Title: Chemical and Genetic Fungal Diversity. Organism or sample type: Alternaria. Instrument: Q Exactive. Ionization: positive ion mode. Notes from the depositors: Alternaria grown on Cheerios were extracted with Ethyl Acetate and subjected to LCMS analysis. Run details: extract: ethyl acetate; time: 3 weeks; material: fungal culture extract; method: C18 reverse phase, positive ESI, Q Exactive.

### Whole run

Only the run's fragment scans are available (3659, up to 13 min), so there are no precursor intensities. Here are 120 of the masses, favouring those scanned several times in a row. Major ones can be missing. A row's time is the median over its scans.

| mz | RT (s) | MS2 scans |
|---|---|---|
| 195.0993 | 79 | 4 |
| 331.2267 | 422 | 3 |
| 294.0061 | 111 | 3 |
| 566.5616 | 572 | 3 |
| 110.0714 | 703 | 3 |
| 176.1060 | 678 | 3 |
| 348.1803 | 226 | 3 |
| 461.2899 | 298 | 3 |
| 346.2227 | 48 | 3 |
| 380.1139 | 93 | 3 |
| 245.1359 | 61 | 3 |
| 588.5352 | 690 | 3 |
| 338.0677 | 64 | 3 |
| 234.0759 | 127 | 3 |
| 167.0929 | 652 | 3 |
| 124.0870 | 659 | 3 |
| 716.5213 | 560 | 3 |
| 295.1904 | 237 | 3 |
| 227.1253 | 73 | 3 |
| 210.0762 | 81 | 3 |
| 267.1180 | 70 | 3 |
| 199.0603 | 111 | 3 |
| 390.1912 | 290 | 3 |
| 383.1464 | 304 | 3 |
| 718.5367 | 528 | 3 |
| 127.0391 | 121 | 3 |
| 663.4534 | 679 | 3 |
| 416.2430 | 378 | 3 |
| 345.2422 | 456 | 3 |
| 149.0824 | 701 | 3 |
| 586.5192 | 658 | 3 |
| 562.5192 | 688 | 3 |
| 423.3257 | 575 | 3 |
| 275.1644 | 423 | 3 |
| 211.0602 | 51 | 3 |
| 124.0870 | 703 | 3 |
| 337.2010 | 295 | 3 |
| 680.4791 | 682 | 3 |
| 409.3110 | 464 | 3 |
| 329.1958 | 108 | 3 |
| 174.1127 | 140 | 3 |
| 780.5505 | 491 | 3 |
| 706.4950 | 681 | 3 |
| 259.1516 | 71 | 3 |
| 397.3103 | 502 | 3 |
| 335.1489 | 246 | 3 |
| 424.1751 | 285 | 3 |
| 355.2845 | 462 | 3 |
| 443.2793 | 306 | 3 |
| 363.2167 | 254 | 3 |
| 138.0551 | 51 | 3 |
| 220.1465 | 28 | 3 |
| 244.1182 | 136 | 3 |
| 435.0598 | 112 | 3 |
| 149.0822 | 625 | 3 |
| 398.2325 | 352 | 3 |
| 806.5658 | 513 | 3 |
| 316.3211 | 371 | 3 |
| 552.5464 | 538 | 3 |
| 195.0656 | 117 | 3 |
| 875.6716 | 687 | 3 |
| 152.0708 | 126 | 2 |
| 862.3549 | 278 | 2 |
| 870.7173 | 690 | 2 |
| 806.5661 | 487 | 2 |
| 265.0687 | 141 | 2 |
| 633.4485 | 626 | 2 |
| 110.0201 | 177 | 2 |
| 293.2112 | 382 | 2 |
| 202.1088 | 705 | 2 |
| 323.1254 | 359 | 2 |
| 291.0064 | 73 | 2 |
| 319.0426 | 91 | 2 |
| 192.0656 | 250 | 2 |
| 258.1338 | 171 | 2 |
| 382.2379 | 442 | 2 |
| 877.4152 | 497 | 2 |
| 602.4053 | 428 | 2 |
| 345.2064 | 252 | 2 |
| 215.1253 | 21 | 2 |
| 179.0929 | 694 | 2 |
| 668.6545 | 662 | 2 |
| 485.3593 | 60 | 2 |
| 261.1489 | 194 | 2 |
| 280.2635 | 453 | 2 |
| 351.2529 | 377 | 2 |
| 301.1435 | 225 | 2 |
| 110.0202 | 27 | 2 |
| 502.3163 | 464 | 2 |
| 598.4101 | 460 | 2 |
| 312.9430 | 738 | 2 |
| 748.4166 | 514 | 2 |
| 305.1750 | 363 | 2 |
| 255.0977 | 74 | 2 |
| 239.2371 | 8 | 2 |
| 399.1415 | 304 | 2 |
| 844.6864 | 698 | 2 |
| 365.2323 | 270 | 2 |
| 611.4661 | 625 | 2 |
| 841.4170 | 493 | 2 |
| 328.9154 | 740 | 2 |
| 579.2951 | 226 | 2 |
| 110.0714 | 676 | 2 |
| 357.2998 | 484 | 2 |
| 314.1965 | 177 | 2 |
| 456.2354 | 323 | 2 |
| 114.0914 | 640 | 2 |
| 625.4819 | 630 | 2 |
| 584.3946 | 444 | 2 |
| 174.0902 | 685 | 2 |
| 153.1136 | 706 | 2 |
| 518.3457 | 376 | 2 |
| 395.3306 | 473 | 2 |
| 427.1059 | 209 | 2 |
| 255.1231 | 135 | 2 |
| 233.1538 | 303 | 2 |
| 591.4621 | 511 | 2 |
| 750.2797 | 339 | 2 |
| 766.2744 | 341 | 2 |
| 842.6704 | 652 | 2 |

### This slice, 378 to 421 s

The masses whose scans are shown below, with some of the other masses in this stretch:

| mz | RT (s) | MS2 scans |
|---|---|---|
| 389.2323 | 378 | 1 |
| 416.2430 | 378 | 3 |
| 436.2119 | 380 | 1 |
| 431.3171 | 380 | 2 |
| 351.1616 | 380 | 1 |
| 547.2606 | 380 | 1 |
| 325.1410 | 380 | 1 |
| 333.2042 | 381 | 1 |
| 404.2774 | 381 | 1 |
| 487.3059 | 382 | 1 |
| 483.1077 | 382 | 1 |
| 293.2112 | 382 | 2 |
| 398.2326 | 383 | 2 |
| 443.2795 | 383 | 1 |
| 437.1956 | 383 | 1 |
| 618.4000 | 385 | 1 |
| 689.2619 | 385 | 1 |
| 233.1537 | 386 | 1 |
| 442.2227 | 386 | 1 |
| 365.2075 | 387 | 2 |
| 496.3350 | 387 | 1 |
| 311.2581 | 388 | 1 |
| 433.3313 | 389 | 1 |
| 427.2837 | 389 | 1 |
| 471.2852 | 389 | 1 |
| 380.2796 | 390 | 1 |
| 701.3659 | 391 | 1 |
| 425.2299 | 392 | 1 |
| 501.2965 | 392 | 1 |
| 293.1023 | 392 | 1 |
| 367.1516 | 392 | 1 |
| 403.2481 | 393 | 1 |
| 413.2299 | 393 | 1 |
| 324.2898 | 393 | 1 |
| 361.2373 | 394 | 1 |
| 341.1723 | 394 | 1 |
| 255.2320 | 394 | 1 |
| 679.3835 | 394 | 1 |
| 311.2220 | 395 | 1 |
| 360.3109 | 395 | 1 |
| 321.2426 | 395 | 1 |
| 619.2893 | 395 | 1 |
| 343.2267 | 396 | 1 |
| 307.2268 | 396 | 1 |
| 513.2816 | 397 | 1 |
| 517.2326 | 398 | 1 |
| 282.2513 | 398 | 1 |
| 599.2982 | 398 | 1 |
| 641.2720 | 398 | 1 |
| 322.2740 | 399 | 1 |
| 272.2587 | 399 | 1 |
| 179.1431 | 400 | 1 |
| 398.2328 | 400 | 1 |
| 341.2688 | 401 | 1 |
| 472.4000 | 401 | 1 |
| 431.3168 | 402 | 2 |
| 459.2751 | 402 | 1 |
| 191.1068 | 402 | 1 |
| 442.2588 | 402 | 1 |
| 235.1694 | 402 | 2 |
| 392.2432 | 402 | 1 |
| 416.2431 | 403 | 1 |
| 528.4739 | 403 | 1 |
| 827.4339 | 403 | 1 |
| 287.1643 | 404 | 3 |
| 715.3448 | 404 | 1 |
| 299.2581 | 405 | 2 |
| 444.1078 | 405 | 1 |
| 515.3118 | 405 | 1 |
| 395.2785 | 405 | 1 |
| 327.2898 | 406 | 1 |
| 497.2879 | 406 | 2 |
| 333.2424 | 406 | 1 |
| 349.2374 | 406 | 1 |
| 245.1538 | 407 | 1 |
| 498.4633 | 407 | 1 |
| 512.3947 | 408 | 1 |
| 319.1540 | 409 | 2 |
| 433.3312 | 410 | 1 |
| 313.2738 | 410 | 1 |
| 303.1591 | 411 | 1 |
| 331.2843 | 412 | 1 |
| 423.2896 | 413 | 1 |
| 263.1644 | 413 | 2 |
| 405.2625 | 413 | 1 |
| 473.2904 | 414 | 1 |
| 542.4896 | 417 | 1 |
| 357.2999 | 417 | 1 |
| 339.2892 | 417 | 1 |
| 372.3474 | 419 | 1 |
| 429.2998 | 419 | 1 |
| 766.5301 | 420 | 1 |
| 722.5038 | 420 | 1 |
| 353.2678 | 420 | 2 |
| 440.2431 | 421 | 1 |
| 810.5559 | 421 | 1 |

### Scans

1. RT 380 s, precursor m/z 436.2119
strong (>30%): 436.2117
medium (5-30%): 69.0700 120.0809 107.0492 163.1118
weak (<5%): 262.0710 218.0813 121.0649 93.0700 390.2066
Composition C26H30NO5+; not identified further.
Peak formulas, by exact mass: 69.0700 = C5H9+; 93.0700 = C7H9+; 107.0492 = C7H7O+; 120.0809 = C8H10N+; 121.0649 = C8H9O+; 163.1118 = C11H15O+; 218.0813 = C12H12NO3+; 262.0710 = C13H12NO5+; 390.2066 = C25H28NO3+ (loss of CH2O2); 436.2117 = precursor

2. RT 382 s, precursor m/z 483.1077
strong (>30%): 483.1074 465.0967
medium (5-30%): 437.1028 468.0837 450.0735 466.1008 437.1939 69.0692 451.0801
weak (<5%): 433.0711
C28H19O8+; most likely C28H18O8 as [M+H]+. No structure assigned.
Peak formulas, by exact mass: 437.1028 = C27H17O6+ (loss of CH2O2); 450.0735 = C27H14O7+•; 451.0801 = C27H15O7+ (loss of CH4O); 465.0967 = C28H17O7+ (loss of H2O); 468.0837 = C27H16O8+•; 483.1074 = precursor

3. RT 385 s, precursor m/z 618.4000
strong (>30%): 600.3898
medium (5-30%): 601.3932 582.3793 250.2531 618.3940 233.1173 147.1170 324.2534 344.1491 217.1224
Ion formula probably C35H56NO8+.
Peak formulas, by exact mass: 147.1170 = C11H15+; 217.1224 = C14H17O2+; 233.1173 = C14H17O3+; 250.2531 = C17H32N+; 324.2534 = C19H34NO3+; 344.1491 = C19H22NO5+; 582.3793 = C35H52NO6+ (loss of 2 H2O); 600.3898 = C35H54NO7+ (loss of H2O); 618.3940 = precursor

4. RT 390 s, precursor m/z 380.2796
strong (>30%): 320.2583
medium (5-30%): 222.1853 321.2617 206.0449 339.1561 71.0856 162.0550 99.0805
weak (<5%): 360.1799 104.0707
Composition C22H38NO4+; not identified further.
Peak formulas, by exact mass: 71.0856 = C5H11+; 99.0805 = C6H11O+; 162.0550 = C9H8NO2+; 222.1853 = C14H24NO+; 320.2583 = C20H34NO2+ (loss of C2H4O2)

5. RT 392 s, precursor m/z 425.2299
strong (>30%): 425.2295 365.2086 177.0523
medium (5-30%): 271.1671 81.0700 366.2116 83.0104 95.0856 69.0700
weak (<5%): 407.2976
C24H34NaO5+; most likely C24H34O5 as [M+Na]+. No structure assigned.
Peak formulas, by exact mass: 69.0700 = C5H9+; 81.0700 = C6H9+; 83.0104 = C2H4NaO2+; 95.0856 = C7H11+; 177.0523 = C8H10NaO3+; 271.1671 = C16H24NaO2+; 365.2086 = C22H30NaO3+ (loss of C2H4O2); 425.2295 = precursor

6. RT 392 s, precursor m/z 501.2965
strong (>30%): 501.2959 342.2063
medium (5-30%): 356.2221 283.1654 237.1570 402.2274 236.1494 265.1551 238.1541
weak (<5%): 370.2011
C28H41N2O6+; most likely C28H40N2O6 as [M+H]+. No structure assigned.
Peak formulas, by exact mass: 236.1494 = C10H22NO5+; 265.1551 = C14H21N2O3+; 283.1654 = C14H23N2O4+; 342.2063 = C21H28NO3+; 356.2221 = C22H30NO3+; 370.2011 = C22H28NO4+; 402.2274 = C23H32NO5+ (loss of C5H9NO); 501.2959 = precursor

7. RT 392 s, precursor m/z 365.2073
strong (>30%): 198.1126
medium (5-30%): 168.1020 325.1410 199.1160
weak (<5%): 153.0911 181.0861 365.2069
Ranked ion formulas (unconfirmed): C19H29N2O5+ 0.77. If right, neutral C19H28N2O5, [M+H]+. Under C19H29N2O5+: fragments: 198.1126 C10H16NO3+, 168.1020 C9H14NO2+, 153.0911 C9H13O2+.

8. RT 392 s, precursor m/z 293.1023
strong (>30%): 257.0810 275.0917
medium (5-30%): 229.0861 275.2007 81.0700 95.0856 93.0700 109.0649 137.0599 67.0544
Tentatively Altenuene, COc1cc(O)c2c(c1)C1=CC(O)C(O)CC1(C)OC2=O or a related isomer (C15H16O6, [M+H]+).
Possible structures for C15H16O6 [M+H]+ (probability): Altenuene, COc1cc(O)c2c(c1)C1=CC(O)C(O)CC1(C)OC2=O, p=32%; something else, p=68%
Peak formulas, by exact mass: 67.0544 = C5H7+; 81.0700 = C6H9+; 93.0700 = C7H9+; 95.0856 = C7H11+; 109.0649 = C7H9O+; 137.0599 = C8H9O2+; 229.0861 = C14H13O3+ (loss of CH2O2 + H2O); 257.0810 = C15H13O4+ (loss of 2 H2O); 275.0917 = C15H15O5+ (loss of H2O)

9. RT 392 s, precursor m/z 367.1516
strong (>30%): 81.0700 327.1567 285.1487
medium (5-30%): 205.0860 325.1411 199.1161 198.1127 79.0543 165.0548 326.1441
Mass differences fit C2H2O to 325.1411. Fragments with one fitting formula: 81.0700 C6H9+, 79.0543 C6H7+. Ranked ion formulas (unconfirmed): C20H24NaO5+ 0.22.

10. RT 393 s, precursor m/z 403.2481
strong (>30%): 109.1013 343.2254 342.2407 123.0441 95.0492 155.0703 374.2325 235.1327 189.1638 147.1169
Comes out with scan 5, and together they fit one molecule, C24H34O5, as [M+Na]+ there and [M+H]+ here. Going by this scan only: Fragments with one fitting formula: 155.0703 C8H11O3+, 147.1169 C11H15+, 123.0441 C7H7O2+, 109.1013 C8H13+, 95.0492 C6H7O+.

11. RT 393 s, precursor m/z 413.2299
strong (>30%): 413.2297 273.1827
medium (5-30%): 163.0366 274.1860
Tentatively Tricycloalternarene D, CC(=O)COC(C)CCCC(C)C1=CCC2(C)OC3=C(CC12)C(=O)C(O)CC3 or a related isomer (C23H34O5, [M+Na]+).
Possible structures for C23H34O5 [M+Na]+ (probability): Tricycloalternarene D, CC(=O)COC(C)CCCC(C)C1=CCC2(C)OC3=C(CC12)C(=O)C(O)CC3, p=42%; CC(=O)OCC(C)CCCC(C)C1=CCC2(C)OC3=C(CC12)C(=O)C(O)CC3, p=10%; something else, p=48%
Peak formulas, by exact mass: 163.0366 = C7H8NaO3+; 273.1827 = C16H26NaO2+; 413.2297 = precursor

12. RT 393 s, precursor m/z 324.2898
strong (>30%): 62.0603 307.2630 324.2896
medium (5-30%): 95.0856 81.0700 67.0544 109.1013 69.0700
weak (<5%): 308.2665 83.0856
Composition C20H38NO2+; not identified further. Class: Organonitrogen compounds.
Peak formulas, by exact mass: 62.0603 = C2H8NO+; 67.0544 = C5H7+; 69.0700 = C5H9+; 81.0700 = C6H9+; 95.0856 = C7H11+; 109.1013 = C8H13+; 307.2630 = C20H35O2+ (loss of NH3); 324.2896 = precursor

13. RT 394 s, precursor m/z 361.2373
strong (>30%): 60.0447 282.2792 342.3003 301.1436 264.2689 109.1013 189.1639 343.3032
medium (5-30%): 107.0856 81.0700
C22H33O4+; most likely C22H32O4 as [M+H]+. No structure assigned.
Possible structures for C22H32O4 [M+H]+ (probability): Guignardone Y, COC1CC(O)C2=C(CC3C(C(C)=CCC=C(C)C)CCC3(C)O2)C1=O, p=17%; something else, p=83%
Peak formulas, by exact mass: 81.0700 = C6H9+; 107.0856 = C8H11+; 109.1013 = C8H13+; 189.1639 = C14H21+

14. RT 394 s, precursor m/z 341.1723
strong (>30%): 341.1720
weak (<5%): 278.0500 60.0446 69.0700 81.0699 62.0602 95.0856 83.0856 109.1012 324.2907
C19H26NaO4+; most likely C19H26O4 as [M+Na]+. No structure assigned.
Peak formulas, by exact mass: 69.0700 = C5H9+; 81.0699 = C6H9+; 83.0856 = C6H11+; 95.0856 = C7H11+; 109.1012 = C8H13+; 341.1720 = precursor

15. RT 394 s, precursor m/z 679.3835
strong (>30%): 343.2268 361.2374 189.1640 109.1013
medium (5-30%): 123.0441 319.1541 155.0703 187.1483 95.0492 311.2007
Ion formula probably C40H55O9+.
Peak formulas, by exact mass: 95.0492 = C6H7O+; 109.1013 = C8H13+; 123.0441 = C7H7O2+; 155.0703 = C8H11O3+; 187.1483 = C14H19+; 189.1640 = C14H21+; 311.2007 = C21H27O2+; 319.1541 = C18H23O5+; 343.2268 = C22H31O3+; 361.2374 = C22H33O4+

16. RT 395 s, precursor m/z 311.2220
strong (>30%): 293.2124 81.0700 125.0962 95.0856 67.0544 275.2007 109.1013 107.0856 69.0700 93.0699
Composition C18H31O4+; not identified further.
Peak formulas, by exact mass: 67.0544 = C5H7+; 69.0700 = C5H9+; 81.0700 = C6H9+; 93.0699 = C7H9+; 95.0856 = C7H11+; 107.0856 = C8H11+; 109.1013 = C8H13+; 125.0962 = C8H13O+; 275.2007 = C18H27O2+ (loss of 2 H2O)

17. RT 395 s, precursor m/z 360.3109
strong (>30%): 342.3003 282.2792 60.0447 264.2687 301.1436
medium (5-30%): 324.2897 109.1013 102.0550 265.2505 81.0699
C20H41NO4, [M+H]+: Cer 20:0;O3 or an isomer (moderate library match). Compound class: ceramide.
Peak formulas, by exact mass: 60.0447 = C2H6NO+; 81.0699 = C6H9+; 102.0550 = C4H8NO2+; 109.1013 = C8H13+; 264.2687 = C18H34N+; 282.2792 = C18H36NO+ (loss of C2H6O3); 324.2897 = C20H38NO2+ (loss of 2 H2O); 342.3003 = C20H40NO3+ (loss of H2O)

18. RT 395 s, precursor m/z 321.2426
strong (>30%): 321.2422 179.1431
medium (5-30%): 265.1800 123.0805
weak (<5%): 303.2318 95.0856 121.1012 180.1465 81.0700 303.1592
A weak lead: FA 20:4;O, C20H32O3, [M+H]+.
Peak formulas, by exact mass: 81.0700 = C6H9+; 95.0856 = C7H11+; 121.1012 = C9H13+; 123.0805 = C8H11O+; 179.1431 = C12H19O+; 265.1800 = C16H25O3+ (loss of C4H8); 303.2318 = C20H31O2+ (loss of H2O); 321.2422 = precursor

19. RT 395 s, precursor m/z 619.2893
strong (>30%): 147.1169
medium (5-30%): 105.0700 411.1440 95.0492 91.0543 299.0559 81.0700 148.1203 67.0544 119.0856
Ion formula probably C34H44NaO9+. This ion alone may not settle the call.
Peak formulas, by exact mass: 67.0544 = C5H7+; 81.0700 = C6H9+; 91.0543 = C7H7+; 95.0492 = C6H7O+; 105.0700 = C8H9+; 119.0856 = C9H11+; 147.1169 = C11H15+; 299.0559 = C16H11O6+; 411.1440 = C23H23O7+

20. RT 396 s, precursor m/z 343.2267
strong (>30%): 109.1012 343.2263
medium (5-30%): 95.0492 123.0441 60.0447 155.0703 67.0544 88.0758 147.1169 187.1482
Elutes with scan 13, and together they fit one molecule, C22H32O4, as [M+H]+ there and [M+H-H2O]+ here. The ion is then C22H31O3+.
Peak formulas, by exact mass: 67.0544 = C5H7+; 95.0492 = C6H7O+; 109.1012 = C8H13+; 123.0441 = C7H7O2+; 147.1169 = C11H15+; 155.0703 = C8H11O3+; 187.1482 = C14H19+; 343.2263 = precursor

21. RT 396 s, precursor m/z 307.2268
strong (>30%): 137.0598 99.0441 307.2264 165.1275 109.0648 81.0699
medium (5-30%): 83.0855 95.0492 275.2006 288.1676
Composition C19H31O3+; not identified further.
Peak formulas, by exact mass: 81.0699 = C6H9+; 83.0855 = C6H11+; 95.0492 = C6H7O+; 99.0441 = C5H7O2+; 109.0648 = C7H9O+; 137.0598 = C8H9O2+; 165.1275 = C11H17O+; 275.2006 = C18H27O2+ (loss of CH4O); 307.2264 = precursor

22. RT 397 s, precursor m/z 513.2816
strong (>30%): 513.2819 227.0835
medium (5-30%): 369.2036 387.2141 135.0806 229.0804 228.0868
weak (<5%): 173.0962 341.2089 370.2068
C28H42NaO7+; most likely C28H42O7 as [M+Na]+. No structure assigned. This scan alone may not settle the call.
Peak formulas, by exact mass: 135.0806 = C9H11O+; 173.0962 = C12H13O+; 341.2089 = C20H30NaO3+; 369.2036 = C21H30NaO4+; 387.2141 = C21H32NaO5+; 513.2819 = precursor

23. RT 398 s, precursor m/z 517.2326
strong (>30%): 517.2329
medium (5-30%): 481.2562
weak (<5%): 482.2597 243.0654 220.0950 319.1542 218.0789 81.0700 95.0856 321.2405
C27H39ClNaO6+; most likely C27H39ClO6 as [M+Na]+. No structure assigned.
Peak formulas, by exact mass: 81.0700 = C6H9+; 95.0856 = C7H11+; 243.0654 = C14H11O4+; 319.1542 = C18H23O5+; 321.2405 = C18H34NaO3+; 481.2562 = C27H38NaO6+ (loss of HCl); 517.2329 = precursor

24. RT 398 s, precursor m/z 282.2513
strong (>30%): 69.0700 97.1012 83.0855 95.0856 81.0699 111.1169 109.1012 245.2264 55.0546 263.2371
Ion formula probably C18H33O2+. The selected precursor is its M+1 isotope peak.

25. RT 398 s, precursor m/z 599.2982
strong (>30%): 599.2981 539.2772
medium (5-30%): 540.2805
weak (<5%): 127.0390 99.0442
Mass differences fit C2H4O2 to 539.2772. Fragments with one fitting formula: 127.0390 C6H7O3+.

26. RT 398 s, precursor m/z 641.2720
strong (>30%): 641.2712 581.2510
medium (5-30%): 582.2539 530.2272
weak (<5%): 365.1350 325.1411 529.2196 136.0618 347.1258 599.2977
Ion formula probably C36H42NaO9+.
Peak formulas, by exact mass: 325.1411 = C18H22NaO4+; 347.1258 = C20H20NaO4+; 365.1350 = C20H22NaO5+; 529.2196 = C30H34NaO7+; 530.2272 = C30H35NaO7+•; 581.2510 = C34H38NaO7+ (loss of C2H4O2); 641.2712 = precursor

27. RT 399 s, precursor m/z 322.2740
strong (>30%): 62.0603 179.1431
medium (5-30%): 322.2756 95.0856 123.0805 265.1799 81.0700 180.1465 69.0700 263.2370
N-acylethanolamine; NAE 18:3; C20H35NO2; [M+H]+. The chain is known only by its carbons and double bonds.
Peak formulas, by exact mass: 62.0603 = C2H8NO+; 69.0700 = C5H9+; 81.0700 = C6H9+; 95.0856 = C7H11+; 123.0805 = C8H11O+; 179.1431 = C12H19O+; 263.2370 = C18H31O+ (loss of C2H5NO); 322.2756 = precursor

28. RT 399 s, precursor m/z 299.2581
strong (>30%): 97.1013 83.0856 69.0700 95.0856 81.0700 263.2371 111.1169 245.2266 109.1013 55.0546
Composition C18H35O3+; not identified further.
Peak formulas, by exact mass: 55.0546 = C4H7+; 69.0700 = C5H9+; 81.0700 = C6H9+; 83.0856 = C6H11+; 95.0856 = C7H11+; 97.1013 = C7H13+; 109.1013 = C8H13+; 111.1169 = C8H15+; 245.2266 = C18H29+ (loss of 3 H2O); 263.2371 = C18H31O+ (loss of 2 H2O)

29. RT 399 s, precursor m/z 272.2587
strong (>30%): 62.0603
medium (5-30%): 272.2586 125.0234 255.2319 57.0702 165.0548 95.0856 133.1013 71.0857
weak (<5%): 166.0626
N-acylethanolamine; NAE 14:0; C16H33NO2; [M+H]+. The spectrum gives chain length, not branching or attachment site.
Peak formulas, by exact mass: 57.0702 = C4H9+; 62.0603 = C2H8NO+; 71.0857 = C5H11+; 95.0856 = C7H11+; 133.1013 = C10H13+; 255.2319 = C16H31O2+ (loss of NH3); 272.2586 = precursor

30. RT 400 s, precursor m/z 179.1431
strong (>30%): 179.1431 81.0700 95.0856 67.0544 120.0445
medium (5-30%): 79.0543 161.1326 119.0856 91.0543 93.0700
Composition C12H19O+; not identified further.
Peak formulas, by exact mass: 67.0544 = C5H7+; 79.0543 = C6H7+; 81.0700 = C6H9+ (loss of C6H10O); 91.0543 = C7H7+ (loss of C5H12O); 93.0700 = C7H9+ (loss of C5H10O); 95.0856 = C7H11+ (loss of C5H8O); 119.0856 = C9H11+ (loss of C3H8O); 161.1326 = C12H17+ (loss of H2O); 179.1431 = precursor

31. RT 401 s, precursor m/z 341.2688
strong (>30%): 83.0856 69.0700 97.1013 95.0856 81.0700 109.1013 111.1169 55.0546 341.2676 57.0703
Composition C20H37O4+; not identified further. Class: Fatty Acyls.
Peak formulas, by exact mass: 55.0546 = C4H7+; 57.0703 = C4H9+; 69.0700 = C5H9+; 81.0700 = C6H9+; 83.0856 = C6H11+; 95.0856 = C7H11+; 97.1013 = C7H13+; 109.1013 = C8H13+; 111.1169 = C8H15+; 341.2676 = precursor

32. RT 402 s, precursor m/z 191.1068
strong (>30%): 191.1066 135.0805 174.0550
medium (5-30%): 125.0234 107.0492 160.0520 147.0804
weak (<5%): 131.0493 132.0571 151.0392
Composition C12H15O2+; not identified further.
Peak formulas, by exact mass: 107.0492 = C7H7O+ (loss of C5H8O); 131.0493 = C9H7O+ (loss of C3H8O); 135.0805 = C9H11O+ (loss of C3H4O); 147.0804 = C10H11O+ (loss of C2H4O); 191.1066 = precursor

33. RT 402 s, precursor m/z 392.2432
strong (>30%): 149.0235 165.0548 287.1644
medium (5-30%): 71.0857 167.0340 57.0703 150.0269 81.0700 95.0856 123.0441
C22H34NO5+; most likely C22H30O5 as [M+NH4]+. No structure assigned.
Peak formulas, by exact mass: 57.0703 = C4H9+; 71.0857 = C5H11+; 81.0700 = C6H9+; 95.0856 = C7H11+; 123.0441 = C7H7O2+; 149.0235 = C8H5O3+; 165.0548 = C9H9O3+; 167.0340 = C8H7O4+; 287.1644 = C18H23O3+

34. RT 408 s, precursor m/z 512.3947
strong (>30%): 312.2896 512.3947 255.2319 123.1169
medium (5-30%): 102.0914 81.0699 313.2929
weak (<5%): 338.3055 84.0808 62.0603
Ion formula probably C29H54NO6+.
Peak formulas, by exact mass: 81.0699 = C6H9+; 84.0808 = C5H10N+; 102.0914 = C5H12NO+; 123.1169 = C9H15+; 255.2319 = C16H31O2+; 312.2896 = C19H38NO2+; 338.3055 = C21H40NO2+; 512.3947 = precursor

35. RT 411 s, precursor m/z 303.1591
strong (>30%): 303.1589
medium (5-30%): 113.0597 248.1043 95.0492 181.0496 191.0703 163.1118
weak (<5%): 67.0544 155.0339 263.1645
Composition C18H23O4+; not identified further.
Peak formulas, by exact mass: 67.0544 = C5H7+; 95.0492 = C6H7O+; 113.0597 = C6H9O2+; 155.0339 = C7H7O4+; 163.1118 = C11H15O+; 181.0496 = C9H9O4+; 191.0703 = C11H11O3+; 248.1043 = C14H16O4+•; 303.1589 = precursor

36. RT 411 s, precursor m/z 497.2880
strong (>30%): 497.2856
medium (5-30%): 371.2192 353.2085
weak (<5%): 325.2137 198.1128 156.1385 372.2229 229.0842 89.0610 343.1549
Composition C28H42NaO6+; not identified further. This ion alone may not settle the call.
Peak formulas, by exact mass: 229.0842 = C12H14NaO3+; 325.2137 = C20H30NaO2+; 353.2085 = C21H30NaO3+; 371.2192 = C21H32NaO4+; 497.2856 = precursor

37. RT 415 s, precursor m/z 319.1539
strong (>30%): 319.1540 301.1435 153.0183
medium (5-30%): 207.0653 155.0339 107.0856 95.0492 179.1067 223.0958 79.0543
C18H23O5+; most likely C18H22O5 as [M+H]+. No structure assigned.
Peak formulas, by exact mass: 79.0543 = C6H7+; 95.0492 = C6H7O+; 107.0856 = C8H11+; 153.0183 = C7H5O4+; 155.0339 = C7H7O4+; 179.1067 = C11H15O2+; 207.0653 = C11H11O4+; 223.0958 = C12H15O4+ (loss of C6H8O); 301.1435 = C18H21O4+ (loss of H2O); 319.1540 = precursor

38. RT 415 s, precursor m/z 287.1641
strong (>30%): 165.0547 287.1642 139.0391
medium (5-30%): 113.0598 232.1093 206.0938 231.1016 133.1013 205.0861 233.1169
Composition C18H23O3+; not identified further.
Peak formulas, by exact mass: 113.0598 = C6H9O2+; 133.1013 = C10H13+; 139.0391 = C7H7O3+; 165.0547 = C9H9O3+; 205.0861 = C12H13O3+ (loss of C6H10); 206.0938 = C12H14O3+•; 231.1016 = C14H15O3+ (loss of C4H8); 232.1093 = C14H16O3+•; 233.1169 = C14H17O3+ (loss of C4H6); 287.1642 = precursor

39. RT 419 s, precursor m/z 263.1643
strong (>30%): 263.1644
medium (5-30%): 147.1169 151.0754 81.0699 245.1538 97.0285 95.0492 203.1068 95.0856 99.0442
Composition C16H23O3+; not identified further.
Peak formulas, by exact mass: 81.0699 = C6H9+; 95.0492 = C6H7O+; 95.0856 = C7H11+; 97.0285 = C5H5O2+; 99.0442 = C5H7O2+; 147.1169 = C11H15+; 151.0754 = C9H11O2+; 203.1068 = C13H15O2+ (loss of C3H8O); 245.1538 = C16H21O2+ (loss of H2O); 263.1644 = precursor

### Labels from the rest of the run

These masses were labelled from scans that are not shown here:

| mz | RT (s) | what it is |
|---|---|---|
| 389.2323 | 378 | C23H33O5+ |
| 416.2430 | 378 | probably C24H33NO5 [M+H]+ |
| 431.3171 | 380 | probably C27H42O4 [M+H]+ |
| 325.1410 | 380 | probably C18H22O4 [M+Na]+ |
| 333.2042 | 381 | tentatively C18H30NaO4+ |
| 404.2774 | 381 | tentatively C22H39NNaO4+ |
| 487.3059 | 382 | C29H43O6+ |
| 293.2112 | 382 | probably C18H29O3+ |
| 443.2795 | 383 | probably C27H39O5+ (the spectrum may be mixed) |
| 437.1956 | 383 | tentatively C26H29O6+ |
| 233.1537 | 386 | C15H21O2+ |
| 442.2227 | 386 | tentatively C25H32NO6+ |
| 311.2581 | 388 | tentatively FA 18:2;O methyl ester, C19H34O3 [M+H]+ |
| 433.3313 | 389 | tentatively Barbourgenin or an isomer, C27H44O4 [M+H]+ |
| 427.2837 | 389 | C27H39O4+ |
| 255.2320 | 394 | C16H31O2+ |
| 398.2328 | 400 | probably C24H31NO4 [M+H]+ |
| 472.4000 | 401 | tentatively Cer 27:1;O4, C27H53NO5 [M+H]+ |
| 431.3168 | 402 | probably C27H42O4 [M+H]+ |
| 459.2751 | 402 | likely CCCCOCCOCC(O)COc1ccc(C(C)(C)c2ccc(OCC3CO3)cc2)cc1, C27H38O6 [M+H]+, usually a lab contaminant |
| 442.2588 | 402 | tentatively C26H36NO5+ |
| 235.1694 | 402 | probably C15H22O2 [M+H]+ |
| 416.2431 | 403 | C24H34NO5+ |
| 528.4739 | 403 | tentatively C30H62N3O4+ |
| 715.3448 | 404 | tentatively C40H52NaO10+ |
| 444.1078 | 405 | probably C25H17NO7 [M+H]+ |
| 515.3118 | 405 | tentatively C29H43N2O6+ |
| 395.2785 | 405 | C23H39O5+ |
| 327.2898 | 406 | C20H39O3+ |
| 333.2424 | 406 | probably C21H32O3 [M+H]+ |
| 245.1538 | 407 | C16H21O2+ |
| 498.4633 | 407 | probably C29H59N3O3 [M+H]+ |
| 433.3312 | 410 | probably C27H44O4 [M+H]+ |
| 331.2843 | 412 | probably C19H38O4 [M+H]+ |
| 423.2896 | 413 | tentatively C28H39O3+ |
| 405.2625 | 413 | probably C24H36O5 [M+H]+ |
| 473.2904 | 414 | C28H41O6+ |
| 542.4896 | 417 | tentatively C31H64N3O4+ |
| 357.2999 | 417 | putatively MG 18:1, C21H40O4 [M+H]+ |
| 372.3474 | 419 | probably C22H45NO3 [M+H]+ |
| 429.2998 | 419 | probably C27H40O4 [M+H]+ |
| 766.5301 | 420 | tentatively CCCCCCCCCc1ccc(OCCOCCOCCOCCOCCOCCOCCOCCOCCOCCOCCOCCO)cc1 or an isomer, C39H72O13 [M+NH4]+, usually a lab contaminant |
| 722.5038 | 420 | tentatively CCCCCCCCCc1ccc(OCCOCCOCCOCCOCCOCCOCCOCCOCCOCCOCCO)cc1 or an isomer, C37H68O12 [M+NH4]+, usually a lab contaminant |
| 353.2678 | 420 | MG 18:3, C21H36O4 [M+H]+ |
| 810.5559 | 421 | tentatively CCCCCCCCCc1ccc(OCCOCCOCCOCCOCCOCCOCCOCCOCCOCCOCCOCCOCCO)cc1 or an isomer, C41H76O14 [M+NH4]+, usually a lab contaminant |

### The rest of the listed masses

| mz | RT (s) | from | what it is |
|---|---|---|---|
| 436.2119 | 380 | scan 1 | C26H30NO5+ |
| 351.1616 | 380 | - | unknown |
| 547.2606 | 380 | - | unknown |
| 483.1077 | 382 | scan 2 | probably C28H18O8 [M+H]+ |
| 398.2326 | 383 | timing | probably [M+H-H2O]+ of the molecule that gives 416.2430 (C24H33NO5) |
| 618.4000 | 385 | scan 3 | tentatively C35H56NO8+ |
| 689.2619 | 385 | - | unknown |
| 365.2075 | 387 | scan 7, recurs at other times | unknown (perhaps background, or a peak's tail) |
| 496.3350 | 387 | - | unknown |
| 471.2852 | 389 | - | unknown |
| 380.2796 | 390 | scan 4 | C22H38NO4+ |
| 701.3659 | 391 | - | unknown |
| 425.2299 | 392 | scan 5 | probably C24H34O5 [M+Na]+ |
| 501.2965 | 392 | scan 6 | probably C28H40N2O6 [M+H]+ |
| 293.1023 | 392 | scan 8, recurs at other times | tentatively Altenuene or an isomer, C15H16O6 [M+H]+ (perhaps background, or a peak's tail) |
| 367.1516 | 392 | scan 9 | unknown |
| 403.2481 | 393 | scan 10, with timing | probably [M+H]+ of the molecule that gives 425.2299 (C24H34O5) |
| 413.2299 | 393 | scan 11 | tentatively Tricycloalternarene D or an isomer, C23H34O5 [M+Na]+ |
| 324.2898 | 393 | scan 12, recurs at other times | C20H38NO2+ (perhaps background, or a peak's tail) |
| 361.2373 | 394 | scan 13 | probably C22H32O4 [M+H]+ |
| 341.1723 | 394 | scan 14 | probably C19H26O4 [M+Na]+ |
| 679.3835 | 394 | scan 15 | tentatively C40H55O9+ |
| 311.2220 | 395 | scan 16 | C18H31O4+ |
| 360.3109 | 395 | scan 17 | tentatively Cer 20:0;O3 or an isomer, C20H41NO4 [M+H]+ |
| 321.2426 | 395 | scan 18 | tentatively FA 20:4;O, C20H32O3 [M+H]+ |
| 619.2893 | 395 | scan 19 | tentatively C34H44NaO9+ |
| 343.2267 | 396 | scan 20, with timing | probably [M+H-H2O]+ of the molecule that gives 361.2373 (C22H32O4) |
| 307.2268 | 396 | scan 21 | C19H31O3+ |
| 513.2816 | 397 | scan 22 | probably C28H42O7 [M+Na]+ |
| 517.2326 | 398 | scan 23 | probably C27H39ClO6 [M+Na]+ |
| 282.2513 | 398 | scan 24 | perhaps an isotope peak of C18H33O2+ |
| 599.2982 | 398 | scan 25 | unknown |
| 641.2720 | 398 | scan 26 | tentatively C36H42NaO9+ |
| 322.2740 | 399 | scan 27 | NAE 18:3, C20H35NO2 [M+H]+ |
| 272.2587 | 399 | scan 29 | NAE 14:0, C16H33NO2 [M+H]+ |
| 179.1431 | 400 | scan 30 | C12H19O+ |
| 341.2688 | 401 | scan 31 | C20H37O4+ |
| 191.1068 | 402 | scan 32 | C12H15O2+ |
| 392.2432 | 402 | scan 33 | probably C22H30O5 [M+NH4]+ |
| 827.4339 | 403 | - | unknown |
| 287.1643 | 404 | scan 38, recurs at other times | C18H23O3+ (perhaps background, or a peak's tail) |
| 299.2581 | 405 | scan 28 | C18H35O3+ |
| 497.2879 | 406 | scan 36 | probably C28H42NaO6+ |
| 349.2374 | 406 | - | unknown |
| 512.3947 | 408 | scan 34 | tentatively C29H54NO6+ |
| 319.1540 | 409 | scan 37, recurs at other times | probably C18H22O5 [M+H]+ (perhaps background, or a peak's tail) |
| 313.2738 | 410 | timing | probably [M+H-H2O]+ of the molecule that gives 331.2843 (C19H38O4) |
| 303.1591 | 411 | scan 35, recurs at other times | C18H23O4+ (perhaps background, or a peak's tail) |
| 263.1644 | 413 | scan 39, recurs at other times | C16H23O3+ (perhaps background, or a peak's tail) |
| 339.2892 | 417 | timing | probably [M+H-H2O]+ of the molecule that gives 357.2999 (putatively MG 18:1) |
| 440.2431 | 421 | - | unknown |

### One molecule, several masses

- At 378 s, 2 masses probably come from one molecule, C24H33NO5: 416.2430 [M+H]+ and 398.2326 [M+H-H2O]+.
- At 392 s, 2 masses probably come from one molecule, C24H34O5: 425.2299 [M+Na]+ and 403.2481 [M+H]+.
- At 394 s, 2 masses probably come from one molecule, C22H32O4: 361.2373 [M+H]+ and 343.2267 [M+H-H2O]+.
- At 412 s, 2 masses probably come from one molecule, C19H38O4: 331.2843 [M+H]+ and 313.2738 [M+H-H2O]+.
- At 417 s, 2 masses probably come from one molecule, putatively MG 18:1 (C21H40O4): 357.2999 [M+H]+ and 339.2892 [M+H-H2O]+.